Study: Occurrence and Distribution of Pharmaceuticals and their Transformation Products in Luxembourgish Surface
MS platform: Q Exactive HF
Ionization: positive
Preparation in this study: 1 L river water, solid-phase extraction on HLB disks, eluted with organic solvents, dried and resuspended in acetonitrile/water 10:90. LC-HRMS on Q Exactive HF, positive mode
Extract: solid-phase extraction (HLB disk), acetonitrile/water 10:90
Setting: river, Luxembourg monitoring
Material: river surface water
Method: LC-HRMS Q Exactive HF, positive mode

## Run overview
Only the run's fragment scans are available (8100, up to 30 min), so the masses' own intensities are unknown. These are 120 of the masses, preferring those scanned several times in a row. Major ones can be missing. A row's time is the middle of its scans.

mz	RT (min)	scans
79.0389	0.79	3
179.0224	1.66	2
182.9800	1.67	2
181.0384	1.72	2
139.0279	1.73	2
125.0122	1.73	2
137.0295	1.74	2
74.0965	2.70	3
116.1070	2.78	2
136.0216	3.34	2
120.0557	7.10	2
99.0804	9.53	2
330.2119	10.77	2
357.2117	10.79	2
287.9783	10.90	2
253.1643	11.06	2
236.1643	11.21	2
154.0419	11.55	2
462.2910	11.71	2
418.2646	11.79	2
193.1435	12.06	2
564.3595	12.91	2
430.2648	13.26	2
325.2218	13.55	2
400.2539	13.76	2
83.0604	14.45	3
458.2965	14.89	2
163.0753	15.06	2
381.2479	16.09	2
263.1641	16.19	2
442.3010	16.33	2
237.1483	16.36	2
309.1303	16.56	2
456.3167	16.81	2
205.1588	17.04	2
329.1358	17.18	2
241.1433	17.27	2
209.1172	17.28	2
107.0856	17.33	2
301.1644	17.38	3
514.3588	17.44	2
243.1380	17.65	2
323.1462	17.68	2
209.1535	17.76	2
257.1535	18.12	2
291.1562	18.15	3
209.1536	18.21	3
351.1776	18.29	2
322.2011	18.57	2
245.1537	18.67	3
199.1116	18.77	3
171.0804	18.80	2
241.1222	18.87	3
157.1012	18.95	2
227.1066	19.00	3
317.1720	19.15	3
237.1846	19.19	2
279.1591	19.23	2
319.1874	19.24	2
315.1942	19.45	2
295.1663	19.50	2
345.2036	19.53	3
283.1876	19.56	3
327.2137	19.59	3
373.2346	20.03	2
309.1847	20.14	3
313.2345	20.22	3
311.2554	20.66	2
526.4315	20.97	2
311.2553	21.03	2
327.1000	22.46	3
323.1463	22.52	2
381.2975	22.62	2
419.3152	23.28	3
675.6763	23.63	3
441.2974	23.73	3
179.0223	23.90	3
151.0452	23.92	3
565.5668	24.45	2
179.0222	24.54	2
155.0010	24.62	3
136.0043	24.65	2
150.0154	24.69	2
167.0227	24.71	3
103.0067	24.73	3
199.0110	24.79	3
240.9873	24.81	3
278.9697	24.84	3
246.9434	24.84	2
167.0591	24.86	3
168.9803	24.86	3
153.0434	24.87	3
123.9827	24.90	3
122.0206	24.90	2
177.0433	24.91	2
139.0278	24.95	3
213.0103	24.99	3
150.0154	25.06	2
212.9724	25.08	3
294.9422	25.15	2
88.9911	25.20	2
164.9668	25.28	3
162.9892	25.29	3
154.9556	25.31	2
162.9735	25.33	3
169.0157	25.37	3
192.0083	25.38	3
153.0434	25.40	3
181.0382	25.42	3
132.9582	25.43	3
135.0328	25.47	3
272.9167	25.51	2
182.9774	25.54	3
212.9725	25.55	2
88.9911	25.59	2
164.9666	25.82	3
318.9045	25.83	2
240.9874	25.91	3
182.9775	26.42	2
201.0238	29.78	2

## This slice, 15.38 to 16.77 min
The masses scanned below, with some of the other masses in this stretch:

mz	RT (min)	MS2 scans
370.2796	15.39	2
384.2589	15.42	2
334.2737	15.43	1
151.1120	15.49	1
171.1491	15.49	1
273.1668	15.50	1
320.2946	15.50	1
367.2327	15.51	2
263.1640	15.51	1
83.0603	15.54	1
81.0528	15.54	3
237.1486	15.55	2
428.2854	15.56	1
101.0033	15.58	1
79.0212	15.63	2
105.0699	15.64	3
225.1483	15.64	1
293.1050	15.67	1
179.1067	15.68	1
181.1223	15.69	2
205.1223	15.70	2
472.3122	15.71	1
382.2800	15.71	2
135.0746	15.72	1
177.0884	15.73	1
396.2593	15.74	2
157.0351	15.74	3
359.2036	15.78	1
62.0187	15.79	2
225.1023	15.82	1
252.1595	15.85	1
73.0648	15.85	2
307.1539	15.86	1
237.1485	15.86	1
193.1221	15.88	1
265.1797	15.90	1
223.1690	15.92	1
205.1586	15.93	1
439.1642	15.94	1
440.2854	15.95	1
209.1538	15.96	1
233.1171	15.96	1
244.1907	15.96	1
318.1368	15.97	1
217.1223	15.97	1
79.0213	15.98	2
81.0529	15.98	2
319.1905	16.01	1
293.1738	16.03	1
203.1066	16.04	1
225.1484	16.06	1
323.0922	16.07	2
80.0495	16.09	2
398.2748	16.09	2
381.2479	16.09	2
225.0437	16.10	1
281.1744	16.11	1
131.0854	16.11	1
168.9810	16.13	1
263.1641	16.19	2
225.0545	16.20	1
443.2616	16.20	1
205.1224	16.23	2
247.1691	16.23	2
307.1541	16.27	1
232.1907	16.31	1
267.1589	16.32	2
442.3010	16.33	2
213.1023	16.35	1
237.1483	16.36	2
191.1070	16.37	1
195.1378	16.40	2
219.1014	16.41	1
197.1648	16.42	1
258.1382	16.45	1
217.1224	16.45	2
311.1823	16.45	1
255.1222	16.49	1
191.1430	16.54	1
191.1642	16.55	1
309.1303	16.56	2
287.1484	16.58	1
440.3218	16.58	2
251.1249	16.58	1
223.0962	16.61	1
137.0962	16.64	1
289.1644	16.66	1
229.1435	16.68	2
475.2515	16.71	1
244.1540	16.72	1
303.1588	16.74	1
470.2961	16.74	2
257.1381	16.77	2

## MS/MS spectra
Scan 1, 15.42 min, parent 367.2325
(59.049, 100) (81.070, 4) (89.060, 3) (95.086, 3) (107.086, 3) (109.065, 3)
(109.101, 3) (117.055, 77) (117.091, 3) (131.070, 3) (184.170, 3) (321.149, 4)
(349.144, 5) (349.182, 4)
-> Tentative composition C17H35O8+. Confidence 0.51.
Peaks: 59.049: C3H7O+; 81.070: C6H9+; 117.055: C5H9O3+

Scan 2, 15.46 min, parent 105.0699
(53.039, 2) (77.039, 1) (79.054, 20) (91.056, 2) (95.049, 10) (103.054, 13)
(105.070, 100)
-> Composition C8H9+; not identified further.

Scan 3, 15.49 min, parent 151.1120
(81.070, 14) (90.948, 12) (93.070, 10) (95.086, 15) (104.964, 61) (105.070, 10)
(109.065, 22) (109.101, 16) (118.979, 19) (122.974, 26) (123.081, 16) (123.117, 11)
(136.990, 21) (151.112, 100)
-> Tentative composition C10H15O+.

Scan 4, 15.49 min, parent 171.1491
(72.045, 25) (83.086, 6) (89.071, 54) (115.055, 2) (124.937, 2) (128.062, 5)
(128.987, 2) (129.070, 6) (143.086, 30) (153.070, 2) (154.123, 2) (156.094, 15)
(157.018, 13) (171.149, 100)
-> [M+H]+ of C9H18N2O; a weak lead is 3-Cyclohexyl-1,1-dimethylurea, CN(C)C(=O)NC1CCCCC1 or something close to it. Confidence 0.50.
Ranked candidates for C9H18N2O [M+H]+: 3-Cyclohexyl-1,1-dimethylurea, CN(C)C(=O)NC1CCCCC1 (0.31); something else (0.69)
Peaks: 72.045: C3H6NO+ (C6H13N lost); 83.086: C6H11+ (C3H8N2O lost); 89.071: C3H9N2O+ (C6H10 lost); 171.149: precursor

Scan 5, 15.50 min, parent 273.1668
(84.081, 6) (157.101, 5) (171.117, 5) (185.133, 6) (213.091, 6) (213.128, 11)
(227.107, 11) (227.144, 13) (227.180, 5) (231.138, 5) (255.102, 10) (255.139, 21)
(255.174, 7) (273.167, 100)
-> Fragments with one fitting formula: 171.117 C13H15+, 157.101 C12H13+, 84.081 C5H10N+. Often a marker: 84.081 (lysine or pipecolate immonium); isomers are possible.

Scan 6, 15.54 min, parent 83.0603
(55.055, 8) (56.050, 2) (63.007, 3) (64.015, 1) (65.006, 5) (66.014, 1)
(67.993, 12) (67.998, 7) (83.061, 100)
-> C4H7N2+; most likely C4H6N2 as [M+H]+. No structure assigned.

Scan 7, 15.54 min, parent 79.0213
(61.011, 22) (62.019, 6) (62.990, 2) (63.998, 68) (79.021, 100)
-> Dimethyl sulfoxide, C[S+](C)[O-]; C2H6OS, [M+H]+. No standard was run. Confidence 0.90.
Ranked candidates for C2H6OS [M+H]+: Dimethyl sulfoxide, C[S+](C)[O-] (0.90); something else (0.10)
Peaks: 61.011: C2H5S+ (H2O lost); 79.021: precursor

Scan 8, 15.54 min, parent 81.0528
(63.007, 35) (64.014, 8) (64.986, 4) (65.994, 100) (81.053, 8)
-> Tentative composition C5H6N+. What was isolated is the M+1 isotope of that ion.

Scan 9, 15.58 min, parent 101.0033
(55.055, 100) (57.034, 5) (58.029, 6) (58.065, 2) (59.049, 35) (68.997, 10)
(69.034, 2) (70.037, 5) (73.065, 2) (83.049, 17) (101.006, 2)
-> Composition C2H6NaOS+; not identified further. Another ion of the same compound would help confirm this.

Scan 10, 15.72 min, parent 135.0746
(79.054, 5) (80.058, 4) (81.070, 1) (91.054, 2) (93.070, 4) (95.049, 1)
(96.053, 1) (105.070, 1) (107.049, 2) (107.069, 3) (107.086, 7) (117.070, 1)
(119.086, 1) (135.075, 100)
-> Not annotated.

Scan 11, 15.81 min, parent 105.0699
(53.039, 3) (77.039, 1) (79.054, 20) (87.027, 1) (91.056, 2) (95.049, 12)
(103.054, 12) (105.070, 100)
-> Composition C8H9+; not identified further. Possibly formed in the source.

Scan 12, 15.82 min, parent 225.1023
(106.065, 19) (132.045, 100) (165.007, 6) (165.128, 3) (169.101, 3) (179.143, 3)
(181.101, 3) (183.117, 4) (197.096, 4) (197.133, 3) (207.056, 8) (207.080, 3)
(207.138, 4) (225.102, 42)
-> Tentative composition C14H13N2O+. This spectrum alone may not be enough to confirm it. Confidence 0.84.
Peaks: 106.065: C7H8N+; 132.045: C8H6NO+ (C6H7N lost); 225.102: precursor

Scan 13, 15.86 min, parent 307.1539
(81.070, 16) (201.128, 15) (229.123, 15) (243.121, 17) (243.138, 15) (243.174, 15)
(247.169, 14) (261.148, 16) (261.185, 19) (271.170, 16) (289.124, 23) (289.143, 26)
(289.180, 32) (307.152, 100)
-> Precursor loses CH2O2 to 261.148, CH2O2 + H2O to 243.138. Fragments with one fitting formula: 81.070 C6H9+.

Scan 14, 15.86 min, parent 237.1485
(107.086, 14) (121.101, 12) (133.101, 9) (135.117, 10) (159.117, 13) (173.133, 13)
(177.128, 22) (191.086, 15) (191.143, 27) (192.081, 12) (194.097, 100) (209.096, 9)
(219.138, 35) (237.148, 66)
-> C14H21O3+; most likely C14H20O3 as [M+H]+. No structure assigned. Confidence 0.76.
Peaks: 107.086: C8H11+; 121.101: C9H13+; 133.101: C10H13+; 135.117: C10H15+; 159.117: C12H15+ (C2H6O3 lost); 173.133: C13H17+ (CH2O2 + H2O lost); 177.128: C12H17O+ (C2H4O2 lost); 191.143: C13H19O+ (CH2O2 lost); 219.138: C14H19O2+ (H2O lost); 237.148: precursor

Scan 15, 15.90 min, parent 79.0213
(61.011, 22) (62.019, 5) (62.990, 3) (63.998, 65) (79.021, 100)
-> Dimethyl sulfoxide, C[S+](C)[O-]; C2H6OS, [M+H]+. No standard was run. Confidence 0.90.
Ranked candidates for C2H6OS [M+H]+: Dimethyl sulfoxide, C[S+](C)[O-] (0.90); something else (0.10)
Peaks: 61.011: C2H5S+ (H2O lost); 79.021: precursor

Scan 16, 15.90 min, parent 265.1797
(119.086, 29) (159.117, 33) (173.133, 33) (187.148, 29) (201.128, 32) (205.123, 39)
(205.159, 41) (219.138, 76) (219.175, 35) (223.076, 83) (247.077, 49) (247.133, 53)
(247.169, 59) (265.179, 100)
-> Composition C16H25O3+; not identified further. Confidence 0.99.
Peaks: 119.086: C9H11+; 159.117: C12H15+; 173.133: C13H17+ (C3H8O3 lost); 187.148: C14H19+ (C2H6O3 lost); 201.128: C14H17O+; 205.123: C13H17O2+ (C3H8O lost); 205.159: C14H21O+ (C2H4O2 lost); 219.138: C14H19O2+ (C2H6O lost); 219.175: C15H23O+ (CH2O2 lost); 247.169: C16H23O2+ (H2O lost); 265.179: precursor

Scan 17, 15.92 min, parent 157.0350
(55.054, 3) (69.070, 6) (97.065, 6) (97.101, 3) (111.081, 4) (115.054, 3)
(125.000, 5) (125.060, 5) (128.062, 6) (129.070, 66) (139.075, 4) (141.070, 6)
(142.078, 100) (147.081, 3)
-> Tentative composition C4H13O2S2+. Another ion of the same compound would help confirm this.

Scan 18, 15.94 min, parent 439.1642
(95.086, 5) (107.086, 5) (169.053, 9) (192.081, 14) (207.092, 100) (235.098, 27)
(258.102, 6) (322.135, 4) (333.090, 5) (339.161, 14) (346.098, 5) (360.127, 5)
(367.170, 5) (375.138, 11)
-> C22H24ClN6O2+; most likely C22H23ClN6O2 as [M+H]+. No structure assigned. Confidence 0.95.
Ranked candidates for C22H23ClN6O2 [M+H]+: CCCC(O)c1nc(Cl)c(CO)n1Cc1ccc(-c2ccccc2-c2nn[nH]n2)cc1 (0.16); CC(O)CCc1nc(Cl)c(CO)n1Cc1ccc(-c2ccccc2-c2nn[nH]n2)cc1 (0.14); something else (0.70)
Peaks: 95.086: C7H11+; 107.086: C8H11+; 169.053: C8H10ClN2+; 192.081: C14H10N+; 207.092: C14H11N2+; 235.098: C14H11N4+; 258.102: C17H12N3+; 333.090: C19H14ClN4+; 339.161: C22H19N4+; 367.170: C21H24ClN4+ (CN2O2 lost)

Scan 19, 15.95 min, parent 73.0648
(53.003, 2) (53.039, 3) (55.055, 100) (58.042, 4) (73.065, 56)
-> C4H9O+; most likely C4H8O as [M+H]+. No structure assigned. Confidence 0.95.
Ranked candidates for C4H8O [M+H]+: Butanone, CCC(C)=O (0.47); 2-methylpropanal, CC(C)C=O (0.11); something else (0.42)
Peaks: 55.055: C4H7+ (H2O lost); 73.065: precursor

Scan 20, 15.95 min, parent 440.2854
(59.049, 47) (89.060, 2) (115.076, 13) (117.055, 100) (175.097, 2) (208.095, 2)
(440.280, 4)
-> C20H42NO9+; most likely C20H38O9 as [M+NH4]+. No structure assigned. Confidence 0.85.
Peaks: 59.049: C3H7O+; 115.076: C6H11O2+; 117.055: C5H9O3+

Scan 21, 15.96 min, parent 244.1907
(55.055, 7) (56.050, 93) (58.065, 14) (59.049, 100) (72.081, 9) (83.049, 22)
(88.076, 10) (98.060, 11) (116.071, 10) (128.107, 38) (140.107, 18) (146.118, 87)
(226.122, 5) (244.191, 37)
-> [M+H]+ of C13H25NO3; best candidate, uncertain: CC(C)(O)CON1C(C)(C)CC(=O)CC1(C)C. Confidence 0.63.
Ranked candidates for C13H25NO3 [M+H]+: CC(C)(O)CON1C(C)(C)CC(=O)CC1(C)C (0.63); CC(C)(O)CON1CCC(=O)C(C)(C)C1(C)C (0.07); something else (0.30)
Peaks: 55.055: C4H7+; 56.050: C3H6N+; 58.065: C3H8N+; 59.049: C3H7O+; 72.081: C4H10N+; 83.049: C5H7O+; 88.076: C4H10NO+; 98.060: C5H8NO+; 116.071: C5H10NO2+; 128.107: C7H14NO+; 140.107: C8H14NO+; 146.118: C7H16NO2+ (C6H10O lost); 244.191: precursor

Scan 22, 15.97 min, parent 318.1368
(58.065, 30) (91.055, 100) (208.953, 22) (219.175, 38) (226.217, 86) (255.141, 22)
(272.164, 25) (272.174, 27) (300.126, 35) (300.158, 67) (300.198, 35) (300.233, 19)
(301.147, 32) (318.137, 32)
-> Precursor loses H2O to 300.126. Fragments with one fitting formula: 91.055 C7H7+, 58.065 C3H8N+. Often a marker: 91.055 (benzyl or tropylium); isomers are possible.

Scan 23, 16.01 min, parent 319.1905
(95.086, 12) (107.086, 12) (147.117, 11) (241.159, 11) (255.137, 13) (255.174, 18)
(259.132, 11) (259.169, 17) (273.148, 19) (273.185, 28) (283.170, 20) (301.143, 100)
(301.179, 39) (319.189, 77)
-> Composition C19H27O4+; not identified further. Confidence 1.00.
Peaks: 95.086: C7H11+; 107.086: C8H11+; 147.117: C11H15+; 241.159: C17H21O+ (C2H6O3 lost); 255.174: C18H23O+ (CH2O2 + H2O lost); 259.169: C17H23O2+ (C2H4O2 lost); 273.185: C18H25O2+ (CH2O2 lost); 283.170: C19H23O2+ (2 H2O lost); 301.179: C19H25O3+ (H2O lost); 319.189: precursor

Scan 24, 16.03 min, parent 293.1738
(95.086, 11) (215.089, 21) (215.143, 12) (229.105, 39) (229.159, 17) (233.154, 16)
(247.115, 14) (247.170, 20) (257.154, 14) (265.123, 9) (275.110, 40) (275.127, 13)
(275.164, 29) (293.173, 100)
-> Composition C17H25O4+; not identified further. Confidence 0.99.
Peaks: 95.086: C7H11+; 215.143: C15H19O+ (C2H6O3 lost); 229.159: C16H21O+ (CH2O2 + H2O lost); 233.154: C15H21O2+ (C2H4O2 lost); 247.170: C16H23O2+ (CH2O2 lost); 257.154: C17H21O2+ (2 H2O lost); 275.164: C17H23O3+ (H2O lost); 293.173: precursor

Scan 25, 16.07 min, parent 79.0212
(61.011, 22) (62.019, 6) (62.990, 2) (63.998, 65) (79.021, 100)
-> Dimethyl sulfoxide, C[S+](C)[O-]; C2H6OS, [M+H]+. No standard was run. Confidence 0.90.
Ranked candidates for C2H6OS [M+H]+: Dimethyl sulfoxide, C[S+](C)[O-] (0.90); something else (0.10)
Peaks: 61.011: C2H5S+ (H2O lost); 79.021: precursor

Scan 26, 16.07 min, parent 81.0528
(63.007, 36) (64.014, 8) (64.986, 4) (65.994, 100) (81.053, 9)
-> Tentative composition C5H6N+. What was isolated is the M+1 isotope of that ion.

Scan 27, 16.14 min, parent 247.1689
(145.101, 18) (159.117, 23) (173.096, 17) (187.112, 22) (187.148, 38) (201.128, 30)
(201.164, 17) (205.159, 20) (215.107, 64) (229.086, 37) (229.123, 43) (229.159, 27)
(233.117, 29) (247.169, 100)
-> Composition C16H23O2+; not identified further. Confidence 0.97.
Ranked candidates: C=C1CCCC2(C)CC3OC(=O)C4(CC4)C3CC12 as [M+H]+ (0.07); Libertalide D, CC1(O)CCC2C(C=CC3(C)OC(=O)CCC23C)C1 as [M+H-H2O]+ (0.04); something else (0.89)
Peaks: 145.101: C11H13+; 159.117: C12H15+ (C4H8O2 lost); 173.096: C12H13O+ (C4H10O lost); 187.112: C13H15O+ (C3H8O lost); 187.148: C14H19+ (C2H4O2 lost); 201.128: C14H17O+ (C2H6O lost); 201.164: C15H21+ (CH2O2 lost); 205.159: C14H21O+ (C2H2O lost); 229.159: C16H21O+ (H2O lost); 247.169: precursor

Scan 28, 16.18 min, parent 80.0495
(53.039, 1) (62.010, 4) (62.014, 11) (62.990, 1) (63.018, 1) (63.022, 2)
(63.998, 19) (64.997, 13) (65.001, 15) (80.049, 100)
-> Tentative composition C5H6N+.

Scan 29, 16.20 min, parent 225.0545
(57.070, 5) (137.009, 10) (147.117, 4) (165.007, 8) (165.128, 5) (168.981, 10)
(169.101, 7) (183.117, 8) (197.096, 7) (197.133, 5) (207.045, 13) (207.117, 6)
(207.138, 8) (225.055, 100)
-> Composition C14H9O3+; not identified further. Possibly formed in the source.

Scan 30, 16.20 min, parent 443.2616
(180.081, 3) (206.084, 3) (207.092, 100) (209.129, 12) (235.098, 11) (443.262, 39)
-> Not annotated.

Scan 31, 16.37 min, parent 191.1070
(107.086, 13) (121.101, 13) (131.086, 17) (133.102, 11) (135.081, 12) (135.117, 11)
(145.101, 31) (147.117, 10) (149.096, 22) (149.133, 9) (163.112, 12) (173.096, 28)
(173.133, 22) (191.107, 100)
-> C12H15O2+; most likely C12H14O2 as [M+H]+. No structure assigned. Confidence 0.75.
Ranked candidates for C12H14O2 [M+H]+: Ligustilide, CCCC=C1OC(=O)C2=C1CCC=C2 (0.36); something else (0.64)
Peaks: 107.086: C8H11+ (C4H4O2 lost); 121.101: C9H13+ (C3H2O2 lost); 131.086: C10H11+ (C2H4O2 lost); 133.102: C10H13+ (C2H2O2 lost); 135.081: C9H11O+ (C3H4O lost); 135.117: C10H15+ (C2O2 lost); 145.101: C11H13+ (CH2O2 lost); 147.117: C11H15+ (CO2 lost); 149.096: C10H13O+ (C2H2O lost); 163.112: C11H15O+ (CO lost); 173.096: C12H13O+ (H2O lost); 191.107: precursor

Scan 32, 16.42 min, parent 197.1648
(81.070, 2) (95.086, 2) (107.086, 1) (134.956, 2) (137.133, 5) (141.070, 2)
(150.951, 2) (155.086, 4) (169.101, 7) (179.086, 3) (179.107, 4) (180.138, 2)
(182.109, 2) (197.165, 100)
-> Tentative composition C11H21N2O+.

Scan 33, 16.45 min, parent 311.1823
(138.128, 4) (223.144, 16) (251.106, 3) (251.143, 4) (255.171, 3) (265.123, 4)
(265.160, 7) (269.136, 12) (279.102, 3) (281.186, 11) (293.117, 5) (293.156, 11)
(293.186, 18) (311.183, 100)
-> Tentative composition C15H28NaO5+. Another ion of the same compound would help confirm this.

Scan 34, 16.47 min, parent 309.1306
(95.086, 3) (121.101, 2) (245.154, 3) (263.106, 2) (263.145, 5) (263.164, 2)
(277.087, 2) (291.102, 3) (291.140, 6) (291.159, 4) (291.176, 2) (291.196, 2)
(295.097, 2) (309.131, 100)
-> Reads as metal adduct ion. Confidence 0.56.

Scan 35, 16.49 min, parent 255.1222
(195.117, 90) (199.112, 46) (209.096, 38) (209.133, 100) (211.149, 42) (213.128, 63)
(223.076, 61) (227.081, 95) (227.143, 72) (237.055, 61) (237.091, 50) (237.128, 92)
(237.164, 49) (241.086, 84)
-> Tentative composition C13H19O5+. A better scan would help confirm this.

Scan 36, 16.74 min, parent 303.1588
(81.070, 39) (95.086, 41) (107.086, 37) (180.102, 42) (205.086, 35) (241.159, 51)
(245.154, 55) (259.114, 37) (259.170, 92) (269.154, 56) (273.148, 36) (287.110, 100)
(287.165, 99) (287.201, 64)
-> Tentative composition C18H23O4+. Confidence 0.83.
Peaks: 81.070: C6H9+; 95.086: C7H11+; 107.086: C8H11+; 205.086: C12H13O3+ (C6H10O lost); 241.159: C17H21O+ (CH2O3 lost); 245.154: C16H21O2+ (C2H2O2 lost); 259.170: C17H23O2+ (CO2 lost); 273.148: C17H21O3+ (CH2O lost)

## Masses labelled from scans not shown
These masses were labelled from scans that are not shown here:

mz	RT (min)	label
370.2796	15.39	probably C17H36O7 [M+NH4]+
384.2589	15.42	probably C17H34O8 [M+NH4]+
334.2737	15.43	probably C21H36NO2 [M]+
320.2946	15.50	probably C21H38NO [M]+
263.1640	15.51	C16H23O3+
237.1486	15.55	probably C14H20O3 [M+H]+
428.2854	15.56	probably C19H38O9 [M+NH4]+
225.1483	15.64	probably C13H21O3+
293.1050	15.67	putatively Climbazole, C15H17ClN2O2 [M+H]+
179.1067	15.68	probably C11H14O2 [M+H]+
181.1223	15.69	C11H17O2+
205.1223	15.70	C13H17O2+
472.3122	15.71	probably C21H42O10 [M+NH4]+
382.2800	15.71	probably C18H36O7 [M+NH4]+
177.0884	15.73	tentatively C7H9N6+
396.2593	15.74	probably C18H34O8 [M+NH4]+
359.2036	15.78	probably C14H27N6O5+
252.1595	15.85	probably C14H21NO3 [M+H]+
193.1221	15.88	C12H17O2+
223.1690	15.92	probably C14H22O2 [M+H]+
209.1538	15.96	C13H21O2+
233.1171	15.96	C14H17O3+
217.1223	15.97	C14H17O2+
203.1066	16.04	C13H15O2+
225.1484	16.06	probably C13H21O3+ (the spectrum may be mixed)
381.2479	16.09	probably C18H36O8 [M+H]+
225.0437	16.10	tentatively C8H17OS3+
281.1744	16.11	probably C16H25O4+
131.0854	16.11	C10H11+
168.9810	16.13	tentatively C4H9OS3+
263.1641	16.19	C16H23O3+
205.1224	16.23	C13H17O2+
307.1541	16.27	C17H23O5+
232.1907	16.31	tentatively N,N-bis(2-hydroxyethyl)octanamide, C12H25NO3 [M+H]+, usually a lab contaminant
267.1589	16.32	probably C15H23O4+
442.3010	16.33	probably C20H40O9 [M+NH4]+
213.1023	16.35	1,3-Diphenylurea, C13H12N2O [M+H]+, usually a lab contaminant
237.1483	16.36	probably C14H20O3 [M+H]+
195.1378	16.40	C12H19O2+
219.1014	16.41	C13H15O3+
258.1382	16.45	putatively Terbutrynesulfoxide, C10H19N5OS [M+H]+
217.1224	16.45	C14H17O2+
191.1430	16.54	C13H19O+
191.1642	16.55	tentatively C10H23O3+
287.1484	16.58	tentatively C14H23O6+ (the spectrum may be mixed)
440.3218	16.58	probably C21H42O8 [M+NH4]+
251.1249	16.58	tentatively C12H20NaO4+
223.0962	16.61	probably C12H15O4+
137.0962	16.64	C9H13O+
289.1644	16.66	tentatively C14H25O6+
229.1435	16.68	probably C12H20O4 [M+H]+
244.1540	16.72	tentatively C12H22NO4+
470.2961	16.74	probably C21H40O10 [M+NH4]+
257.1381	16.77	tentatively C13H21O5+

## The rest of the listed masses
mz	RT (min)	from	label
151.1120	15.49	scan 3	tentatively C10H15O+
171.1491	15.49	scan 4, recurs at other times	tentatively 3-Cyclohexyl-1,1-dimethylurea or an isomer, C9H18N2O [M+H]+ (perhaps background, or a peak's tail)
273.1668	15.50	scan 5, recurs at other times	unassigned (perhaps background, or a peak's tail)
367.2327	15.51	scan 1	tentatively C17H35O8+
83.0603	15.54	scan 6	probably C4H6N2 [M+H]+
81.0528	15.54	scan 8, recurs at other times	perhaps an isotope peak of C5H6N+ (perhaps background, or a peak's tail)
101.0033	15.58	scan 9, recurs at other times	probably C2H6NaOS+ (perhaps background, or a peak's tail)
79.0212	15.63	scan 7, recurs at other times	Dimethyl sulfoxide, C2H6OS [M+H]+, usually a lab contaminant (perhaps background, or a peak's tail)
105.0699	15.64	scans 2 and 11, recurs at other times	probably C8H9+ (perhaps background, or a peak's tail)
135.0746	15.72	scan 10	unassigned
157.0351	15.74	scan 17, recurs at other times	tentatively C4H13O2S2+ (perhaps background, or a peak's tail)
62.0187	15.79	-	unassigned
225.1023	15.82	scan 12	tentatively C14H13N2O+
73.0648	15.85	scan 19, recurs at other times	probably C4H8O [M+H]+ (perhaps background, or a peak's tail)
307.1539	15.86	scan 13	unassigned
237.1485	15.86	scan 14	probably C14H20O3 [M+H]+
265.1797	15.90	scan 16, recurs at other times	C16H25O3+ (perhaps background, or a peak's tail)
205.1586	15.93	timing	probably [M+H-H2O]+ of the molecule that gives 223.1690 (C14H22O2)
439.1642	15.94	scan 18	probably C22H23ClN6O2 [M+H]+
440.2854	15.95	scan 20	probably C20H38O9 [M+NH4]+
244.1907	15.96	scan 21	tentatively CC(C)(O)CON1C(C)(C)CC(=O)CC1(C)C, C13H25NO3 [M+H]+, usually a lab contaminant
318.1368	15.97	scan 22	unassigned
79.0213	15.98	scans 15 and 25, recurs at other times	Dimethyl sulfoxide, C2H6OS [M+H]+, usually a lab contaminant (perhaps background, or a peak's tail)
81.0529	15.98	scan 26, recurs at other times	perhaps an isotope peak of C5H6N+ (perhaps background, or a peak's tail)
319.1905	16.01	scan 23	C19H27O4+
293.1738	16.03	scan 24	C17H25O4+
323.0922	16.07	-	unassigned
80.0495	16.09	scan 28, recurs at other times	tentatively C5H6N+ (perhaps background, or a peak's tail)
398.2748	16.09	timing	probably [M+NH4]+ of the molecule that gives 381.2479 (C18H36O8)
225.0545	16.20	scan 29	probably C14H9O3+
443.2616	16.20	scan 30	unassigned
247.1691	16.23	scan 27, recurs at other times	C16H23O2+ (perhaps background, or a peak's tail)
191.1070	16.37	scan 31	probably C12H14O2 [M+H]+
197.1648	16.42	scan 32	tentatively C11H21N2O+
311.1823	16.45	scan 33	tentatively C15H28NaO5+
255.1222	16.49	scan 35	tentatively C13H19O5+
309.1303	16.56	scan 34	probably a metal adduct ion
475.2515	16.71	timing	probably [M+Na]+ of the molecule that gives 470.2961 (C21H40O10)
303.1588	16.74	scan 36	tentatively C18H23O4+

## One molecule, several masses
- At 15.92 min, 2 masses probably come from one molecule, C14H22O2: 223.1690 [M+H]+ and 205.1586 [M+H-H2O]+.
- At 16.09 min, 2 masses probably come from one molecule, C18H36O8: 381.2479 [M+H]+ and 398.2748 [M+NH4]+.
- At 16.74 min, 2 masses probably come from one molecule, C21H40O10: 470.2961 [M+NH4]+ and 475.2515 [M+Na]+.